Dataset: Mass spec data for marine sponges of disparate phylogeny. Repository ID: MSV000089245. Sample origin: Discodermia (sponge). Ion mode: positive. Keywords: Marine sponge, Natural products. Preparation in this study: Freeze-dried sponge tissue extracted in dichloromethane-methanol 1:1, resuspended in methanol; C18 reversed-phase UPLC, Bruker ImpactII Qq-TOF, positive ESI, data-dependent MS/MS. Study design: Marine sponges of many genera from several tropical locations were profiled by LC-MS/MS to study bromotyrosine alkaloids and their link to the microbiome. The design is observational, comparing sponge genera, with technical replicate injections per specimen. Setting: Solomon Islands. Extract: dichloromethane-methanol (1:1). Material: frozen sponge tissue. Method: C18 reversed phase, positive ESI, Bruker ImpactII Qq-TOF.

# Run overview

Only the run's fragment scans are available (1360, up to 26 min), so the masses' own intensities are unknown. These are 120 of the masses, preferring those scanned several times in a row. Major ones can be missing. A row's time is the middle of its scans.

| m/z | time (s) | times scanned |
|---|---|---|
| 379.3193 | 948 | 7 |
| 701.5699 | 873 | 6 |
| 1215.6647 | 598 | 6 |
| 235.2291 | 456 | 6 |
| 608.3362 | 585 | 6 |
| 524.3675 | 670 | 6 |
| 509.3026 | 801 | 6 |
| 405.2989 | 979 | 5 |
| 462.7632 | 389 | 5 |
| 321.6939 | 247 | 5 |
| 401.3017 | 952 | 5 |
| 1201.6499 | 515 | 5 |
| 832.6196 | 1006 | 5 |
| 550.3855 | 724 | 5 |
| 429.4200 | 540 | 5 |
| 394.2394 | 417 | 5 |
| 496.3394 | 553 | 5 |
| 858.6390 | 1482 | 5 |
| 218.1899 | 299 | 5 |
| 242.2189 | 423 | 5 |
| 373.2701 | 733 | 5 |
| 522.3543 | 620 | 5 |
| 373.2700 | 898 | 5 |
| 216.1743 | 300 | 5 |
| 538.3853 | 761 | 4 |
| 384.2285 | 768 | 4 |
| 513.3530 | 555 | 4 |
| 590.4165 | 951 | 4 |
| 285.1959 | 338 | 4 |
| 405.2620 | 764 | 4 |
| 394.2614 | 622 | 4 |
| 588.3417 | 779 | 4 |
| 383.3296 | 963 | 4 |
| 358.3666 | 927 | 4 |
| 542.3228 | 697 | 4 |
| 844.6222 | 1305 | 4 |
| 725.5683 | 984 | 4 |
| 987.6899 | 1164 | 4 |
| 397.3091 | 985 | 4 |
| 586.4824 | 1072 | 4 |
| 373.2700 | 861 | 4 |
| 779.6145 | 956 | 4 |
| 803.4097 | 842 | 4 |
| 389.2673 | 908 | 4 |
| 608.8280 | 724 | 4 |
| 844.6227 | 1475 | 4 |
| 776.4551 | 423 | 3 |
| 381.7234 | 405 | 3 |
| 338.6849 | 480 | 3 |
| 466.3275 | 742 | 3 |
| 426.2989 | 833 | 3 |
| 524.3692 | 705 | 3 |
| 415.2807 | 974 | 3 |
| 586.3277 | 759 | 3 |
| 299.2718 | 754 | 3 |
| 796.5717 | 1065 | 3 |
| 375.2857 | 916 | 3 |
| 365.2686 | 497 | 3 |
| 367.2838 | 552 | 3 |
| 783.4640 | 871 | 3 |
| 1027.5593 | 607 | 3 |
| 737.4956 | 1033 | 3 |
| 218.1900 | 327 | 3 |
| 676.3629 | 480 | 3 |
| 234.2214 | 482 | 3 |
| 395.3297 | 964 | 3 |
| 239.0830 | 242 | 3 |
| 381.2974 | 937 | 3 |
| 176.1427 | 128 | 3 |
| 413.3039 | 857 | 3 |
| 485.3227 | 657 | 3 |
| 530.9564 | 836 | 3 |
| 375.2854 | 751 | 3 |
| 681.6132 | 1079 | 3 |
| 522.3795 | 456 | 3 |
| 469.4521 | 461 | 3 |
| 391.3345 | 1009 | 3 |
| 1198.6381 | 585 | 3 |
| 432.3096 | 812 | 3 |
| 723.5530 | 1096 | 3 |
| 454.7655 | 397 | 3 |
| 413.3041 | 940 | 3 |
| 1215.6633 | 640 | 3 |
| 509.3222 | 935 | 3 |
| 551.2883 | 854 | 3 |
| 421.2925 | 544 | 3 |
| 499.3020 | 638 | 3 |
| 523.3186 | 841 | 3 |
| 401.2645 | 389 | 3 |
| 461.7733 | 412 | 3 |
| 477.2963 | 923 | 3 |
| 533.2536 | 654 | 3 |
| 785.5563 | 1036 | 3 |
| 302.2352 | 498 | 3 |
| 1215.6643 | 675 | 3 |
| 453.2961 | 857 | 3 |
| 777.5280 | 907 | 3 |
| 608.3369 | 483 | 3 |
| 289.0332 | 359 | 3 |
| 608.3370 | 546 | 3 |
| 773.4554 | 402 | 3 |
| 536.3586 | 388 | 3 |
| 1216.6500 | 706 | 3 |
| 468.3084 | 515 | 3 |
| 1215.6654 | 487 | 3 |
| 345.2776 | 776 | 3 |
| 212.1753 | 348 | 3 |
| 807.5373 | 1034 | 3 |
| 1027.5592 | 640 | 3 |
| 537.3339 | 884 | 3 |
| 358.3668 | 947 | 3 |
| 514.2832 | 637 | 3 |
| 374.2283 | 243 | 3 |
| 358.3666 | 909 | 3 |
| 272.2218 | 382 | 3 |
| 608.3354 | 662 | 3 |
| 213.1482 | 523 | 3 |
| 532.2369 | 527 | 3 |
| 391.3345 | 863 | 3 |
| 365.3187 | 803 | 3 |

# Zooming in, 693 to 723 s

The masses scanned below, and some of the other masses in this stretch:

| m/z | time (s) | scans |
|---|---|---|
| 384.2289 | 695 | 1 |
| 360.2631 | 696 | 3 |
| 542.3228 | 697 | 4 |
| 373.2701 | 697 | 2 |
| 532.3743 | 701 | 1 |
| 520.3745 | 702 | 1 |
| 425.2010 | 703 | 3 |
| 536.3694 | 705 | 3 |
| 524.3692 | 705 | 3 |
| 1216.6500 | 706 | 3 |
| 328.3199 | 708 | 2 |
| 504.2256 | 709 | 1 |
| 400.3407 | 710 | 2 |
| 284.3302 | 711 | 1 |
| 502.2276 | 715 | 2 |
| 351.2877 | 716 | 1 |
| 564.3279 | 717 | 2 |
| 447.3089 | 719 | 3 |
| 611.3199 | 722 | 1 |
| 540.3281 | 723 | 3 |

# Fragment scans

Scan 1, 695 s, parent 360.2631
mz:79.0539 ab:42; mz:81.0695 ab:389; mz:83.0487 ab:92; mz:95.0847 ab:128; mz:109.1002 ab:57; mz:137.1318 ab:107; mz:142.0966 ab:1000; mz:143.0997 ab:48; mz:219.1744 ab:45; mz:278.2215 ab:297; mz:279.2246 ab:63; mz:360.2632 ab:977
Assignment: Likely formula C21H33N3O2 ([M+H]+, ion C21H34N3O2+). Class: Prenol lipids.
Chance of each structure for C21H33N3O2 [M+H]+: dotofide, C=C1CCCC(C)(C)C1CCC(C)=CC(=O)NC(=N)NC(=O)C=C(C)C 0.07 | CC(C)=CCCC(C)=CCCC(C)=CC(=O)NC(=N)NC(=O)C=C(C)C 0.06 | none of these 0.87
Assigned peaks: 79.0539 = C6H7+ | 81.0695 = C6H9+ | 83.0487 = C5H7O+ | 95.0847 = C7H11+ | 109.1002 = C8H13+ | 137.1318 = C10H17+ | 142.0966 = C6H12N3O+ | 219.1744 = C15H23O+ (C6H11N3O lost) | 278.2215 = C16H28N3O+ (C5H6O lost) | 360.2632 = precursor

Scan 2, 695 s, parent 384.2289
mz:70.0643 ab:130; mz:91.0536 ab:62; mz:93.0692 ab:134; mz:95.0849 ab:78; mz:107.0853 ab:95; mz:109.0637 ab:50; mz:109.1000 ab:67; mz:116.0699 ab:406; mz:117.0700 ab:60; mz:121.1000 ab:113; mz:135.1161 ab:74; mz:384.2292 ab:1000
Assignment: Low-mass fragments fit 135.1161 C10H15+, 121.1000 C9H13+, 117.0700 C9H9+, 116.0699 C5H10NO2+, 109.1000 C8H13+, 107.0853 C8H11+, 95.0849 C7H11+, 93.0692 C7H9+, 91.0536 C7H7+, 70.0643 C4H8N+. Candidate ion formulas, none certain: C20H35NO4P+, score 0.27; C22H30N3O3+, score 0.09. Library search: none.

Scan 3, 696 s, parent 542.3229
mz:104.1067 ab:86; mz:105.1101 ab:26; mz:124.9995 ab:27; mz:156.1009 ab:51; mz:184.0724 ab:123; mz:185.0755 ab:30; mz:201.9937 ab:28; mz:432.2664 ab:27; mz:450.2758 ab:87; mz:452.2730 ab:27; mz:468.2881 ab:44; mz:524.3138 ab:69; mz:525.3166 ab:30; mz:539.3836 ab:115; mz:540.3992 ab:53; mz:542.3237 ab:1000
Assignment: Fragments are those of a lysophosphatidylcholine. Mass fits LPC 20:5, C28H48NO7P, as [M+H]+.
Assigned peaks: 104.1067 = C5H14NO+ | 124.9995 = C2H6O4P+ | 156.1009 = C8H14NO2+ | 184.0724 = C5H15NO4P+ | 432.2664 = C25H39NO3P+ | 450.2758 = C25H41NO4P+ (C3H8O3 lost) | 452.2730 = C21H43NO7P+ (C7H6 lost) | 468.2881 = C25H43NO5P+ (C3H6O2 lost) | 524.3138 = C28H47NO6P+ (H2O lost) | 542.3237 = precursor

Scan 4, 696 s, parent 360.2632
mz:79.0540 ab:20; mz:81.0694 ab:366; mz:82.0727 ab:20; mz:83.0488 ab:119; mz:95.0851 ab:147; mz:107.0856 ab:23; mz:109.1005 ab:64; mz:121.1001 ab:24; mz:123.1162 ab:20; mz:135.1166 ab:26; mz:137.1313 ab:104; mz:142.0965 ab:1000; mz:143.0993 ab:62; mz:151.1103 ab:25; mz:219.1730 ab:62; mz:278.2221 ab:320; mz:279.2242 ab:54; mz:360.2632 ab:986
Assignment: Likely formula C21H33N3O2 ([M+H]+, ion C21H34N3O2+). Class: Prenol lipids.
Chance of each structure for C21H33N3O2 [M+H]+: dotofide, C=C1CCCC(C)(C)C1CCC(C)=CC(=O)NC(=N)NC(=O)C=C(C)C 0.07 | CC(C)=CCCC(C)=CCCC(C)=CC(=O)NC(=N)NC(=O)C=C(C)C 0.06 | none of these 0.87
Assigned peaks: 81.0694 = C6H9+ | 83.0488 = C5H7O+ | 95.0851 = C7H11+ | 109.1005 = C8H13+ | 137.1313 = C10H17+ | 142.0965 = C6H12N3O+ | 219.1730 = C15H23O+ (C6H11N3O lost) | 278.2221 = C16H28N3O+ (C5H6O lost) | 360.2632 = precursor

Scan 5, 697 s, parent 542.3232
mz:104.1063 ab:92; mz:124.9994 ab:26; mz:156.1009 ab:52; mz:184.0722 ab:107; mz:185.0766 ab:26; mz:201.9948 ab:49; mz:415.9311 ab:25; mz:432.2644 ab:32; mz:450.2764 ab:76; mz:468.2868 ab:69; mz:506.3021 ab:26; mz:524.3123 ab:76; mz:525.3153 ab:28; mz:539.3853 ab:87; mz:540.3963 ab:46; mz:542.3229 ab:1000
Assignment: lysophosphatidylcholine; LPC 20:5; C28H48NO7P; [M+H]+.
Assigned peaks: 104.1063 = C5H14NO+ | 124.9994 = C2H6O4P+ | 156.1009 = C8H14NO2+ | 184.0722 = C5H15NO4P+ | 432.2644 = C25H39NO3P+ | 450.2764 = C25H41NO4P+ (C3H8O3 lost) | 468.2868 = C25H43NO5P+ (C3H6O2 lost) | 506.3021 = C28H45NO5P+ (2 H2O lost) | 524.3123 = C28H47NO6P+ (H2O lost) | 542.3229 = precursor

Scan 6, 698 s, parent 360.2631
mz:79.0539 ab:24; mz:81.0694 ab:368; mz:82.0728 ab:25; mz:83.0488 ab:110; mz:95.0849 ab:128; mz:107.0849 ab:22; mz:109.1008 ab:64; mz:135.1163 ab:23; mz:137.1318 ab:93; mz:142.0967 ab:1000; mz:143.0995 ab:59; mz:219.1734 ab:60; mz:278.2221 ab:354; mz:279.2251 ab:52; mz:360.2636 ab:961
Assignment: Likely formula C21H33N3O2 ([M+H]+, ion C21H34N3O2+). Class: Prenol lipids.
Chance of each structure for C21H33N3O2 [M+H]+: dotofide, C=C1CCCC(C)(C)C1CCC(C)=CC(=O)NC(=N)NC(=O)C=C(C)C 0.07 | CC(C)=CCCC(C)=CCCC(C)=CC(=O)NC(=N)NC(=O)C=C(C)C 0.06 | none of these 0.87
Assigned peaks: 81.0694 = C6H9+ | 83.0488 = C5H7O+ | 95.0849 = C7H11+ | 109.1008 = C8H13+ | 137.1318 = C10H17+ | 142.0967 = C6H12N3O+ | 219.1734 = C15H23O+ (C6H11N3O lost) | 278.2221 = C16H28N3O+ (C5H6O lost) | 360.2636 = precursor

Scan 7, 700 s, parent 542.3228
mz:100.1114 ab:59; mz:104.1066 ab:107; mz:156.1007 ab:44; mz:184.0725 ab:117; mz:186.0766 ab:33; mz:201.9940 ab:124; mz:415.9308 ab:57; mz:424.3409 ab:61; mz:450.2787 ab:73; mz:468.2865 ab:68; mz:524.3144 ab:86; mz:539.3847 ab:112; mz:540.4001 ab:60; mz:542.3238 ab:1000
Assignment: Level 3: LPC 20:5 | C28H48NO7P | [M+H]+. Double-bond position and branching are not determined.
Assigned peaks: 100.1114 = C6H14N+ | 104.1066 = C5H14NO+ | 156.1007 = C8H14NO2+ | 184.0725 = C5H15NO4P+ | 424.3409 = C25H46NO4+ (C3H3O3P lost) | 468.2865 = C25H43NO5P+ (C3H6O2 lost) | 524.3144 = C28H47NO6P+ (H2O lost) | 542.3238 = precursor

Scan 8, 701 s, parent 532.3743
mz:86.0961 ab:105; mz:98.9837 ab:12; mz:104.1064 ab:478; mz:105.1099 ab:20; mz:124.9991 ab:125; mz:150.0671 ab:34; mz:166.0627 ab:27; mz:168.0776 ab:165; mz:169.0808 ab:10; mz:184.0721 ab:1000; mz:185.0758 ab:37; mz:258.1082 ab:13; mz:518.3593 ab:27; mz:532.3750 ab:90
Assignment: A weak lead: LPC O-20:3, C28H54NO6P, [M+H]+.
Assigned peaks: 86.0961 = C5H12N+ | 104.1064 = C5H14NO+ | 124.9991 = C2H6O4P+ | 168.0776 = C5H15NO3P+ | 184.0721 = C5H15NO4P+ | 532.3750 = precursor

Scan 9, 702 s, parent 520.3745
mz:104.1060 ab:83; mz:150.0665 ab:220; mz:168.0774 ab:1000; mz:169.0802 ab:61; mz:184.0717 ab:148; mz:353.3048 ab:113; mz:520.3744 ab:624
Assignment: Best ion formula, uncertain: C27H55NO6P+. Class: Glycerophospholipids.
Assigned peaks: 104.1060 = C5H14NO+ | 168.0774 = C5H15NO3P+ | 184.0717 = C5H15NO4P+ | 353.3048 = C22H41O3+ (C5H14NO3P lost) | 520.3744 = precursor

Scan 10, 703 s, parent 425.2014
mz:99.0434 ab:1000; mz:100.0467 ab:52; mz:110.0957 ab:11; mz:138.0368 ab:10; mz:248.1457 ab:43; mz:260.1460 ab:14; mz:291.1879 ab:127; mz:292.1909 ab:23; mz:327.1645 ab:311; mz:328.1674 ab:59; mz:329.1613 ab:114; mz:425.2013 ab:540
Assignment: Candidate ion formulas, none certain: C23H29N4O2S+, score 0.08. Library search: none.

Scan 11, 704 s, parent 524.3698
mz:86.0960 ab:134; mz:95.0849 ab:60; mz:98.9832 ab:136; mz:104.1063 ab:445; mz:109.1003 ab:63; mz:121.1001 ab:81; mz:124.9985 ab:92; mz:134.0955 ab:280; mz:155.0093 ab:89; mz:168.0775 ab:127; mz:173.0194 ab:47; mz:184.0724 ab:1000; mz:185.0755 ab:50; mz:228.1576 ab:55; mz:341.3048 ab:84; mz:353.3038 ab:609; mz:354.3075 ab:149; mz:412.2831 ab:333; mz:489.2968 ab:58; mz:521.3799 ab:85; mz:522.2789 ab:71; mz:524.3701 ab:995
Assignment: lysophosphatidylcholine; LPC 18:0; C26H54NO7P; [M+H]+. The spectrum gives chain length, not branching or attachment site.
Assigned peaks: 86.0960 = C5H12N+ | 95.0849 = C7H11+ | 98.9832 = H4O4P+ | 104.1063 = C5H14NO+ | 109.1003 = C8H13+ | 121.1001 = C9H13+ | 124.9985 = C2H6O4P+ | 134.0955 = C9H12N+ | 155.0093 = C3H8O5P+ | 168.0775 = C5H15NO3P+ | 173.0194 = C3H10O6P+ | 184.0724 = C5H15NO4P+ | 228.1576 = C12H22NO3+ | 341.3048 = C21H41O3+ (C5H14NO4P lost) | 353.3038 = C22H41O3+ | 412.2831 = C19H43NO6P+ (C7H12O lost) | 524.3701 = precursor

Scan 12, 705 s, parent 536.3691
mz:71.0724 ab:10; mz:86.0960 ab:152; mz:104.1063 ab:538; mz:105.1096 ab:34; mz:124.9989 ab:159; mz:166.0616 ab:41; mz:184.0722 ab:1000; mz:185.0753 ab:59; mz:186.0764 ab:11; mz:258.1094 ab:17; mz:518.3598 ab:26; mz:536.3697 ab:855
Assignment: Fragments are those of a lysophosphatidylcholine. Mass fits LPC 19:1, C27H54NO7P, as [M+H]+.
Assigned peaks: 86.0960 = C5H12N+ | 104.1063 = C5H14NO+ | 124.9989 = C2H6O4P+ | 166.0616 = C5H13NO3P+ | 184.0722 = C5H15NO4P+ | 536.3697 = precursor

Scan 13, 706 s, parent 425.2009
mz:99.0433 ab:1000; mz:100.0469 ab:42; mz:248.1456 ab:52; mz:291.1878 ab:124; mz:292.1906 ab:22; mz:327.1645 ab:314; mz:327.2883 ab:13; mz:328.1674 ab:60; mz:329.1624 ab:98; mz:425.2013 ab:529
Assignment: Candidate ion formulas, none certain: C23H29N4O2S+, score 0.09. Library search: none.

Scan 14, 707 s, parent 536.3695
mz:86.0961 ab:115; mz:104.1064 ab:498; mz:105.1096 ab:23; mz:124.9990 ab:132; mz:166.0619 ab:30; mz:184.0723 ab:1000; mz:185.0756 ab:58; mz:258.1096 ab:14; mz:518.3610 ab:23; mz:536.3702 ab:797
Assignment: Level 3: LPC 19:1 | C27H54NO7P | [M+H]+. The chain is known only by its carbons and double bonds.
Assigned peaks: 86.0961 = C5H12N+ | 104.1064 = C5H14NO+ | 124.9990 = C2H6O4P+ | 184.0723 = C5H15NO4P+ | 536.3702 = precursor

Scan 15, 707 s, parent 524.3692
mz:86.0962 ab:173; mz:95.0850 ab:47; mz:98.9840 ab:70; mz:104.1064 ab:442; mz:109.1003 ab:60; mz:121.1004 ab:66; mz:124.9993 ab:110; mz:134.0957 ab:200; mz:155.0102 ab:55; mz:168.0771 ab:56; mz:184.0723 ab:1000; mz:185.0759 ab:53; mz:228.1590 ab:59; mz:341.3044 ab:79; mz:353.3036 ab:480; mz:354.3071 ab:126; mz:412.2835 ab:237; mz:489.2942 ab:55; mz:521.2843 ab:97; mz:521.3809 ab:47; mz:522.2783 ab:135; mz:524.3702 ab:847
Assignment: LPC 18:0, C26H54NO7P, [M+H]+; lysophosphatidylcholine by its class-specific fragments. The spectrum gives chain length, not branching or attachment site.
Assigned peaks: 86.0962 = C5H12N+ | 95.0850 = C7H11+ | 98.9840 = H4O4P+ | 104.1064 = C5H14NO+ | 109.1003 = C8H13+ | 121.1004 = C9H13+ | 124.9993 = C2H6O4P+ | 134.0957 = C9H12N+ | 155.0102 = C3H8O5P+ | 168.0771 = C5H15NO3P+ | 184.0723 = C5H15NO4P+ | 228.1590 = C12H22NO3+ | 341.3044 = C21H41O3+ (C5H14NO4P lost) | 353.3036 = C22H41O3+ | 524.3702 = precursor

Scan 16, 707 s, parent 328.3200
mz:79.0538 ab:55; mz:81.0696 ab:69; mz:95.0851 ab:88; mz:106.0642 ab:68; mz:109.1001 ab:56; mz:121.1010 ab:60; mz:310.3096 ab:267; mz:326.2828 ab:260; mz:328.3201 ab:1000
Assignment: Likely formula C20H41NO2 ([M+H]+, ion C20H42NO2+).
Chance of each structure for C20H41NO2 [M+H]+: 6-(13-hydroxytetradecyl)-2-methylpiperidin-3-ol, CC(O)CCCCCCCCCCCCC1CCC(O)C(C)N1 0.19 | NAE 18:0, CCCCCCCCCCCCCCCCCC(=O)NCCO 0.04 | none of these 0.77
Assigned peaks: 79.0538 = C6H7+ | 81.0696 = C6H9+ | 95.0851 = C7H11+ | 109.1001 = C8H13+ | 121.1010 = C9H13+ | 310.3096 = C20H40NO+ (H2O lost) | 328.3201 = precursor

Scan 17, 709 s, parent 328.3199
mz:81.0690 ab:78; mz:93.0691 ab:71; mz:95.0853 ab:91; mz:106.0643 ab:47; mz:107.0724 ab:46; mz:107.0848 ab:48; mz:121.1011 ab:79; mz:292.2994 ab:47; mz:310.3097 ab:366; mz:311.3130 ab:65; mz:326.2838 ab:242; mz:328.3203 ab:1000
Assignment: Likely formula C20H41NO2 ([M+H]+, ion C20H42NO2+).
Chance of each structure for C20H41NO2 [M+H]+: 6-(13-hydroxytetradecyl)-2-methylpiperidin-3-ol, CC(O)CCCCCCCCCCCCC1CCC(O)C(C)N1 0.24 | N,N-Dimethylsphingosine, CCCCCCCCCCCCCC=CC(O)C(CO)N(C)C 0.04 | none of these 0.72
Assigned peaks: 81.0690 = C6H9+ | 93.0691 = C7H9+ | 95.0853 = C7H11+ | 107.0848 = C8H11+ | 121.1011 = C9H13+ | 292.2994 = C20H38N+ (2 H2O lost) | 310.3097 = C20H40NO+ (H2O lost) | 328.3203 = precursor

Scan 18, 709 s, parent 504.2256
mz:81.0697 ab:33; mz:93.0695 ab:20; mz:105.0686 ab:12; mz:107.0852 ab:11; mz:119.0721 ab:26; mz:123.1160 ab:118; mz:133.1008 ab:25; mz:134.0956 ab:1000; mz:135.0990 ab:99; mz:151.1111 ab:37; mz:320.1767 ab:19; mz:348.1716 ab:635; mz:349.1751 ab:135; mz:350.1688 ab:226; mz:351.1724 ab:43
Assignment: Low-mass fragments fit 134.0956 C9H12N+, 123.1160 C9H15+. No confident formula. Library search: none.

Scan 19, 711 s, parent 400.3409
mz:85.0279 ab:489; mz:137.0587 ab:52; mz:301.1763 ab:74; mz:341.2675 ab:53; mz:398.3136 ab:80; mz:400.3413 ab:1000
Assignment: Ion formula C23H46NO4+; adduct and structure open. Class: Fatty Acyls.
Assigned peaks: 85.0279 = C4H5O2+ | 137.0587 = C8H9O2+ | 341.2675 = C20H37O4+ (C3H9N lost) | 400.3413 = precursor

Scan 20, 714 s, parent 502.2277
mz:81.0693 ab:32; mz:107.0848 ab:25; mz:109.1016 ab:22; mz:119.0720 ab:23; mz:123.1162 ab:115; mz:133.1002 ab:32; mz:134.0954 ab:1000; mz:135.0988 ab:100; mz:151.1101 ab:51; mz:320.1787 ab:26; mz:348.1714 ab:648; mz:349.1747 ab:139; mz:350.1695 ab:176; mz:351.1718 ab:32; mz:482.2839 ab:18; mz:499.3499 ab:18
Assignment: Low-mass fragments fit 134.0954 C9H12N+, 123.1162 C9H15+. No confident formula. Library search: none.

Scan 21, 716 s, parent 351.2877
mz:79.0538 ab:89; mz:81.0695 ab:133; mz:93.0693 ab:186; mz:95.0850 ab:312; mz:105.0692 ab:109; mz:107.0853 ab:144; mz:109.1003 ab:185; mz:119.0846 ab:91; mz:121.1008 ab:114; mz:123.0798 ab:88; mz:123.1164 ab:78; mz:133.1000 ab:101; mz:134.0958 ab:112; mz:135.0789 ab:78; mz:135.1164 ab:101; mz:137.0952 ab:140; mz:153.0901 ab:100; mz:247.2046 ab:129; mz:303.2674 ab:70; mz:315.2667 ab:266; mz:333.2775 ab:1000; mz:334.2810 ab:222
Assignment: Best ion formula, uncertain: C22H39O3+.
Assigned peaks: 79.0538 = C6H7+ | 81.0695 = C6H9+ | 93.0693 = C7H9+ | 95.0850 = C7H11+ | 105.0692 = C8H9+ | 107.0853 = C8H11+ | 109.1003 = C8H13+ | 119.0846 = C9H11+ | 121.1008 = C9H13+ | 123.0798 = C8H11O+ | 123.1164 = C9H15+ | 133.1000 = C10H13+ | 135.0789 = C9H11O+ | 135.1164 = C10H15+ | 137.0952 = C9H13O+ | 153.0901 = C9H13O2+ (C13H26O lost) | 247.2046 = C17H27O+ (C5H12O2 lost) | 303.2674 = C21H35O+ (CH4O2 lost) | 315.2667 = C22H35O+ (2 H2O lost) | 333.2775 = C22H37O2+ (H2O lost)

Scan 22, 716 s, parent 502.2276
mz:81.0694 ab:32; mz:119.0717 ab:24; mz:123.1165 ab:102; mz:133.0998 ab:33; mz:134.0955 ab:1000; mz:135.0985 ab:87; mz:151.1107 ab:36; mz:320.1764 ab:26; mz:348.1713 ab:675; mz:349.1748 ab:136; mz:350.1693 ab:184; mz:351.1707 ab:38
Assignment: Low-mass fragments fit 134.0955 C9H12N+, 123.1165 C9H15+. No confident formula. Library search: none.

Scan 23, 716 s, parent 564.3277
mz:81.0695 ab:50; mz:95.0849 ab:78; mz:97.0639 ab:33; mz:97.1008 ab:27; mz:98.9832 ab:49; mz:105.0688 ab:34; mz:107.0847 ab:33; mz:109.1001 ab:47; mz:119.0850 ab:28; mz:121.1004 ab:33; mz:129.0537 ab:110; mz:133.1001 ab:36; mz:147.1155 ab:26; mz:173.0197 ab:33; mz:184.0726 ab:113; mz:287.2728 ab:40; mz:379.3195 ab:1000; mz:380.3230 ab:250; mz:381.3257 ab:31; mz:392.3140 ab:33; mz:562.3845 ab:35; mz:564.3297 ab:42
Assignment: Likely formula C27H50NO9P ([M+H]+, ion C27H51NO9P+). Class: Glycerophospholipids.
Assigned peaks: 81.0695 = C6H9+ | 95.0849 = C7H11+ | 98.9832 = H4O4P+ | 109.1001 = C8H13+ | 129.0537 = C6H9O3+ | 184.0726 = C5H15NO4P+ | 287.2728 = C21H35+ | 379.3195 = C24H43O3+ (C3H8NO6P lost) | 564.3297 = precursor

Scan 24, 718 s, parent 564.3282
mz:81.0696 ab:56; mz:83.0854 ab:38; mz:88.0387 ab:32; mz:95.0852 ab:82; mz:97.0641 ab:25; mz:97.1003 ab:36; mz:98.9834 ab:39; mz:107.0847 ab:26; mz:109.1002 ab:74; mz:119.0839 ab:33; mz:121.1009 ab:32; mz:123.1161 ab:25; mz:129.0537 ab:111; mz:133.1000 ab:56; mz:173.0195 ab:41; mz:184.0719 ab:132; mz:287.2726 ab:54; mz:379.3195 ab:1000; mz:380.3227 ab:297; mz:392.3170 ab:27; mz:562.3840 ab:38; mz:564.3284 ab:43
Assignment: Likely formula C27H50NO9P ([M+H]+, ion C27H51NO9P+). Class: Glycerophospholipids.
Assigned peaks: 81.0696 = C6H9+ | 95.0852 = C7H11+ | 109.1002 = C8H13+ | 129.0537 = C6H9O3+ | 133.1000 = C10H13+ | 173.0195 = C3H10O6P+ | 184.0719 = C5H15NO4P+ | 287.2726 = C21H35+ | 379.3195 = C24H43O3+ (C3H8NO6P lost) | 564.3284 = precursor

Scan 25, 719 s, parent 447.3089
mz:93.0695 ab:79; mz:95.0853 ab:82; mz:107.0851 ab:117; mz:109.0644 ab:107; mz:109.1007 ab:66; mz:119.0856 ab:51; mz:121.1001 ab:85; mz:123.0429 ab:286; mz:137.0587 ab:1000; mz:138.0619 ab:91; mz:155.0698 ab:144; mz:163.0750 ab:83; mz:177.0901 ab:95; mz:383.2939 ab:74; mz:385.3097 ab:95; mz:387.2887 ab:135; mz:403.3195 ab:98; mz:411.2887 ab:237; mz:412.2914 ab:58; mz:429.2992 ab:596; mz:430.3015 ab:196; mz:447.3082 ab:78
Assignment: Ion formula C27H43O5+; adduct and structure open.
Assigned peaks: 93.0695 = C7H9+ | 95.0853 = C7H11+ | 107.0851 = C8H11+ | 109.0644 = C7H9O+ | 109.1007 = C8H13+ | 119.0856 = C9H11+ | 121.1001 = C9H13+ | 123.0429 = C7H7O2+ | 137.0587 = C8H9O2+ | 155.0698 = C8H11O3+ | 163.0750 = C10H11O2+ | 177.0901 = C11H13O2+ | 383.2939 = C26H39O2+ (CH2O2 + H2O lost) | 385.3097 = C26H41O2+ (CH2O3 lost) | 387.2887 = C25H39O3+ (C2H4O2 lost) | 403.3195 = C26H43O3+ (CO2 lost) | 411.2887 = C27H39O3+ (2 H2O lost) | 429.2992 = C27H41O4+ (H2O lost) | 447.3082 = precursor

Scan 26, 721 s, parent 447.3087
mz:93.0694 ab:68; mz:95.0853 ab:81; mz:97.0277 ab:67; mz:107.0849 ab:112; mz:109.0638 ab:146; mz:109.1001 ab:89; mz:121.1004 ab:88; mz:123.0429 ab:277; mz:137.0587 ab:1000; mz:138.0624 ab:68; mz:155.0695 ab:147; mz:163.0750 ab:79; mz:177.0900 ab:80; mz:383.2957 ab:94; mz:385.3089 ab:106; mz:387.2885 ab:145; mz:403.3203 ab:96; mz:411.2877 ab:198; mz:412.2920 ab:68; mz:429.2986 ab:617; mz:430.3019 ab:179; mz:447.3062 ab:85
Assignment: Ion formula C27H43O5+; adduct and structure open.
Assigned peaks: 93.0694 = C7H9+ | 95.0853 = C7H11+ | 97.0277 = C5H5O2+ | 107.0849 = C8H11+ | 109.0638 = C7H9O+ | 109.1001 = C8H13+ | 121.1004 = C9H13+ | 123.0429 = C7H7O2+ | 137.0587 = C8H9O2+ | 155.0695 = C8H11O3+ | 163.0750 = C10H11O2+ | 177.0900 = C11H13O2+ | 385.3089 = C26H41O2+ (CH2O3 lost) | 387.2885 = C25H39O3+ (C2H4O2 lost) | 403.3203 = C26H43O3+ (CO2 lost) | 411.2877 = C27H39O3+ (2 H2O lost) | 429.2986 = C27H41O4+ (H2O lost) | 447.3062 = precursor

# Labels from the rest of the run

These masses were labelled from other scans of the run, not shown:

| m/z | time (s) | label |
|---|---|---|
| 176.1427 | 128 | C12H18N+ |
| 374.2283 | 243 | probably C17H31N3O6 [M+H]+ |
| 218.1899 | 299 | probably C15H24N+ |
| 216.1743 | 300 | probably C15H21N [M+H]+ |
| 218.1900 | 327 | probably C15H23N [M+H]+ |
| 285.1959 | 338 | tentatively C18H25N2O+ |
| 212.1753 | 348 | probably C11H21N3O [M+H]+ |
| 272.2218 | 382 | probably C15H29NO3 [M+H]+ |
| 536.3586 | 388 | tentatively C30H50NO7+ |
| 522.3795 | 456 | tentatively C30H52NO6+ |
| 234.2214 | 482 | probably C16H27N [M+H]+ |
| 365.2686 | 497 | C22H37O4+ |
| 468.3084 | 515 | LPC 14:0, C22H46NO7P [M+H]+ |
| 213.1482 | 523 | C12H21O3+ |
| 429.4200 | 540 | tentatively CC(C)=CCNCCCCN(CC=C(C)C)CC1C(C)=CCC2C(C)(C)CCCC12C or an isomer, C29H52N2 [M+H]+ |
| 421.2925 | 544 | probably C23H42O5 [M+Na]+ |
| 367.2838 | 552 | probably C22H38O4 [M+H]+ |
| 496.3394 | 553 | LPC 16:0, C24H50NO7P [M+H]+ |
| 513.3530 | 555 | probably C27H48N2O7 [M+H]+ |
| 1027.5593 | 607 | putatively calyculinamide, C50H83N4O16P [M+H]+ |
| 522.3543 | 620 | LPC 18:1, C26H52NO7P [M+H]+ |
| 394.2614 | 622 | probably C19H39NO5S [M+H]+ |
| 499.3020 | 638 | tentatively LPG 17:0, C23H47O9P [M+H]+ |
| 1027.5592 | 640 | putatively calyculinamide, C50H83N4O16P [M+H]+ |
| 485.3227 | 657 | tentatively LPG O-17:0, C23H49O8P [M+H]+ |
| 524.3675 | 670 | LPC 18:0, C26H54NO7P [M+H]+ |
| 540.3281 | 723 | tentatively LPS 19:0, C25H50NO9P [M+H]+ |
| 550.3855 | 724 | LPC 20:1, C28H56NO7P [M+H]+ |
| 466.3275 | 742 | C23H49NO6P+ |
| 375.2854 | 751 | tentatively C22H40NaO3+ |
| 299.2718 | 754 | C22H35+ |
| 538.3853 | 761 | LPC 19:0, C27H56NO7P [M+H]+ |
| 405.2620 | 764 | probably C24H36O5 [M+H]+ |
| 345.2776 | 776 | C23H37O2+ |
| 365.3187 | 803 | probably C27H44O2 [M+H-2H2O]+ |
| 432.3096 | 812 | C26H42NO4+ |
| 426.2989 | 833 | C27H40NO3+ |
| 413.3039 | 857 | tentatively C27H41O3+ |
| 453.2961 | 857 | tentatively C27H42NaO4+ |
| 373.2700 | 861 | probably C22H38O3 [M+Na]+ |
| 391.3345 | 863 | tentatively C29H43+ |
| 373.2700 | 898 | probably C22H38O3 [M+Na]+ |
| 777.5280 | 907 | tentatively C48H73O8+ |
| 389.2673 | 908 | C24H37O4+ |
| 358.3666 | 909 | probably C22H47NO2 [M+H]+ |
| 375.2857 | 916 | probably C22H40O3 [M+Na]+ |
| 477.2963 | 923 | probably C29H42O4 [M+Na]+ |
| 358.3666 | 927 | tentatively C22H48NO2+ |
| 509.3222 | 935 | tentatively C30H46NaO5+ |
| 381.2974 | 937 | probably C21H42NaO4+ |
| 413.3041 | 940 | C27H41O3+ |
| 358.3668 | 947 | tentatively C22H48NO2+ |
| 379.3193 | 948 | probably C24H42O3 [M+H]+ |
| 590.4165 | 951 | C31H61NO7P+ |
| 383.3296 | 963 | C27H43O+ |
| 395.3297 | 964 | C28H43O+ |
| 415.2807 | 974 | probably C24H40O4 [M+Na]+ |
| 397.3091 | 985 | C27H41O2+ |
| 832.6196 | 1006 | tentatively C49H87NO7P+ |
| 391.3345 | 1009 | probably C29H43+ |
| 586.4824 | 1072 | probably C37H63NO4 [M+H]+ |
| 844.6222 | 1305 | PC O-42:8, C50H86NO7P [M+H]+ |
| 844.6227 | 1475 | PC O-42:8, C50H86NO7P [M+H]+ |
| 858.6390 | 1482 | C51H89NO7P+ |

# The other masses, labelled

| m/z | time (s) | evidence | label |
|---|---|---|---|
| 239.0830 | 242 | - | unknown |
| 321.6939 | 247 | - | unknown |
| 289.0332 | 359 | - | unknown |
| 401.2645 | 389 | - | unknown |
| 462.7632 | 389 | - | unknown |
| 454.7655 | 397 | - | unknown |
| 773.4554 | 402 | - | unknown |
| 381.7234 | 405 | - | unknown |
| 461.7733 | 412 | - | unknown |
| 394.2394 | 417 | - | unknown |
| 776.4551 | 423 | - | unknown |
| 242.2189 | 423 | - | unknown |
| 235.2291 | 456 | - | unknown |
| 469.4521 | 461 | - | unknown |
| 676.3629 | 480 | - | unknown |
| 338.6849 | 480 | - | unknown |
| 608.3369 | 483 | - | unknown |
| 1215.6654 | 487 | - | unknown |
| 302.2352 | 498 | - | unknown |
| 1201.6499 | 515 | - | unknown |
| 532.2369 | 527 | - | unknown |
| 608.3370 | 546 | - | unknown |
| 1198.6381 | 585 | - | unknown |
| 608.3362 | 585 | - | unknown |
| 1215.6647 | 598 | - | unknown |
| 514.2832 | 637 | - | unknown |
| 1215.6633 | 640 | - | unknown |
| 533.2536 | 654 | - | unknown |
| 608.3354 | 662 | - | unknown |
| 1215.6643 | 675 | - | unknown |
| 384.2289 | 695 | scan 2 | unknown |
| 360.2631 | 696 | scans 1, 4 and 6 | probably C21H33N3O2 [M+H]+ |
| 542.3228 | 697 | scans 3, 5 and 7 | LPC 20:5, C28H48NO7P [M+H]+ |
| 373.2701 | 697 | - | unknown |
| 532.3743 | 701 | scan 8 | tentatively LPC O-20:3, C28H54NO6P [M+H]+ |
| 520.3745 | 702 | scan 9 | tentatively C27H55NO6P+ |
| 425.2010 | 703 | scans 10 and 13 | unknown |
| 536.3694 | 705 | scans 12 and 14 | LPC 19:1, C27H54NO7P [M+H]+ |
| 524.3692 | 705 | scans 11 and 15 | LPC 18:0, C26H54NO7P [M+H]+ |
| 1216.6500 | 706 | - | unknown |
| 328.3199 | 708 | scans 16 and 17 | probably C20H41NO2 [M+H]+ |
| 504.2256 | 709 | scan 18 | unknown |
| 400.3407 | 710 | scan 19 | C23H46NO4+ |
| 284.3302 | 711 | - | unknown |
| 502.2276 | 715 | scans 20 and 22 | unknown |
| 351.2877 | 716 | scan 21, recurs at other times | tentatively C22H39O3+ (perhaps background, or a peak's tail) |
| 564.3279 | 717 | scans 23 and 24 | probably C27H50NO9P [M+H]+ |
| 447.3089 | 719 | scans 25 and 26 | C27H43O5+ |
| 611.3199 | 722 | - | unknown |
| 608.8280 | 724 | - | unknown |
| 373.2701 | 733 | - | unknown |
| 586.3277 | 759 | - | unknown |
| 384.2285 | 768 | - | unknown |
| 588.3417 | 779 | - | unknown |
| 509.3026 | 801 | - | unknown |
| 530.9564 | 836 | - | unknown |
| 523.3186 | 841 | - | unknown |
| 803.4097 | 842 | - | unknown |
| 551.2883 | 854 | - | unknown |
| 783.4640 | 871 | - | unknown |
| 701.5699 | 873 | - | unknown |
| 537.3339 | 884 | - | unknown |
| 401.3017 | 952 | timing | probably [M+Na]+ of the molecule that gives 379.3193 (C24H42O3) |
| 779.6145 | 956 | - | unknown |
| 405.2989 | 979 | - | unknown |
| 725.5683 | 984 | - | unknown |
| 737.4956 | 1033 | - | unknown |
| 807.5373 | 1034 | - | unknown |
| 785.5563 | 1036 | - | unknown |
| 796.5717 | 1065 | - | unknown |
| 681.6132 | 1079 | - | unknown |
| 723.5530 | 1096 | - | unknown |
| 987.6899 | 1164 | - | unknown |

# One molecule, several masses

- At 948 s, 2 masses probably come from one molecule, C24H42O3: 379.3193 [M+H]+ and 401.3017 [M+Na]+.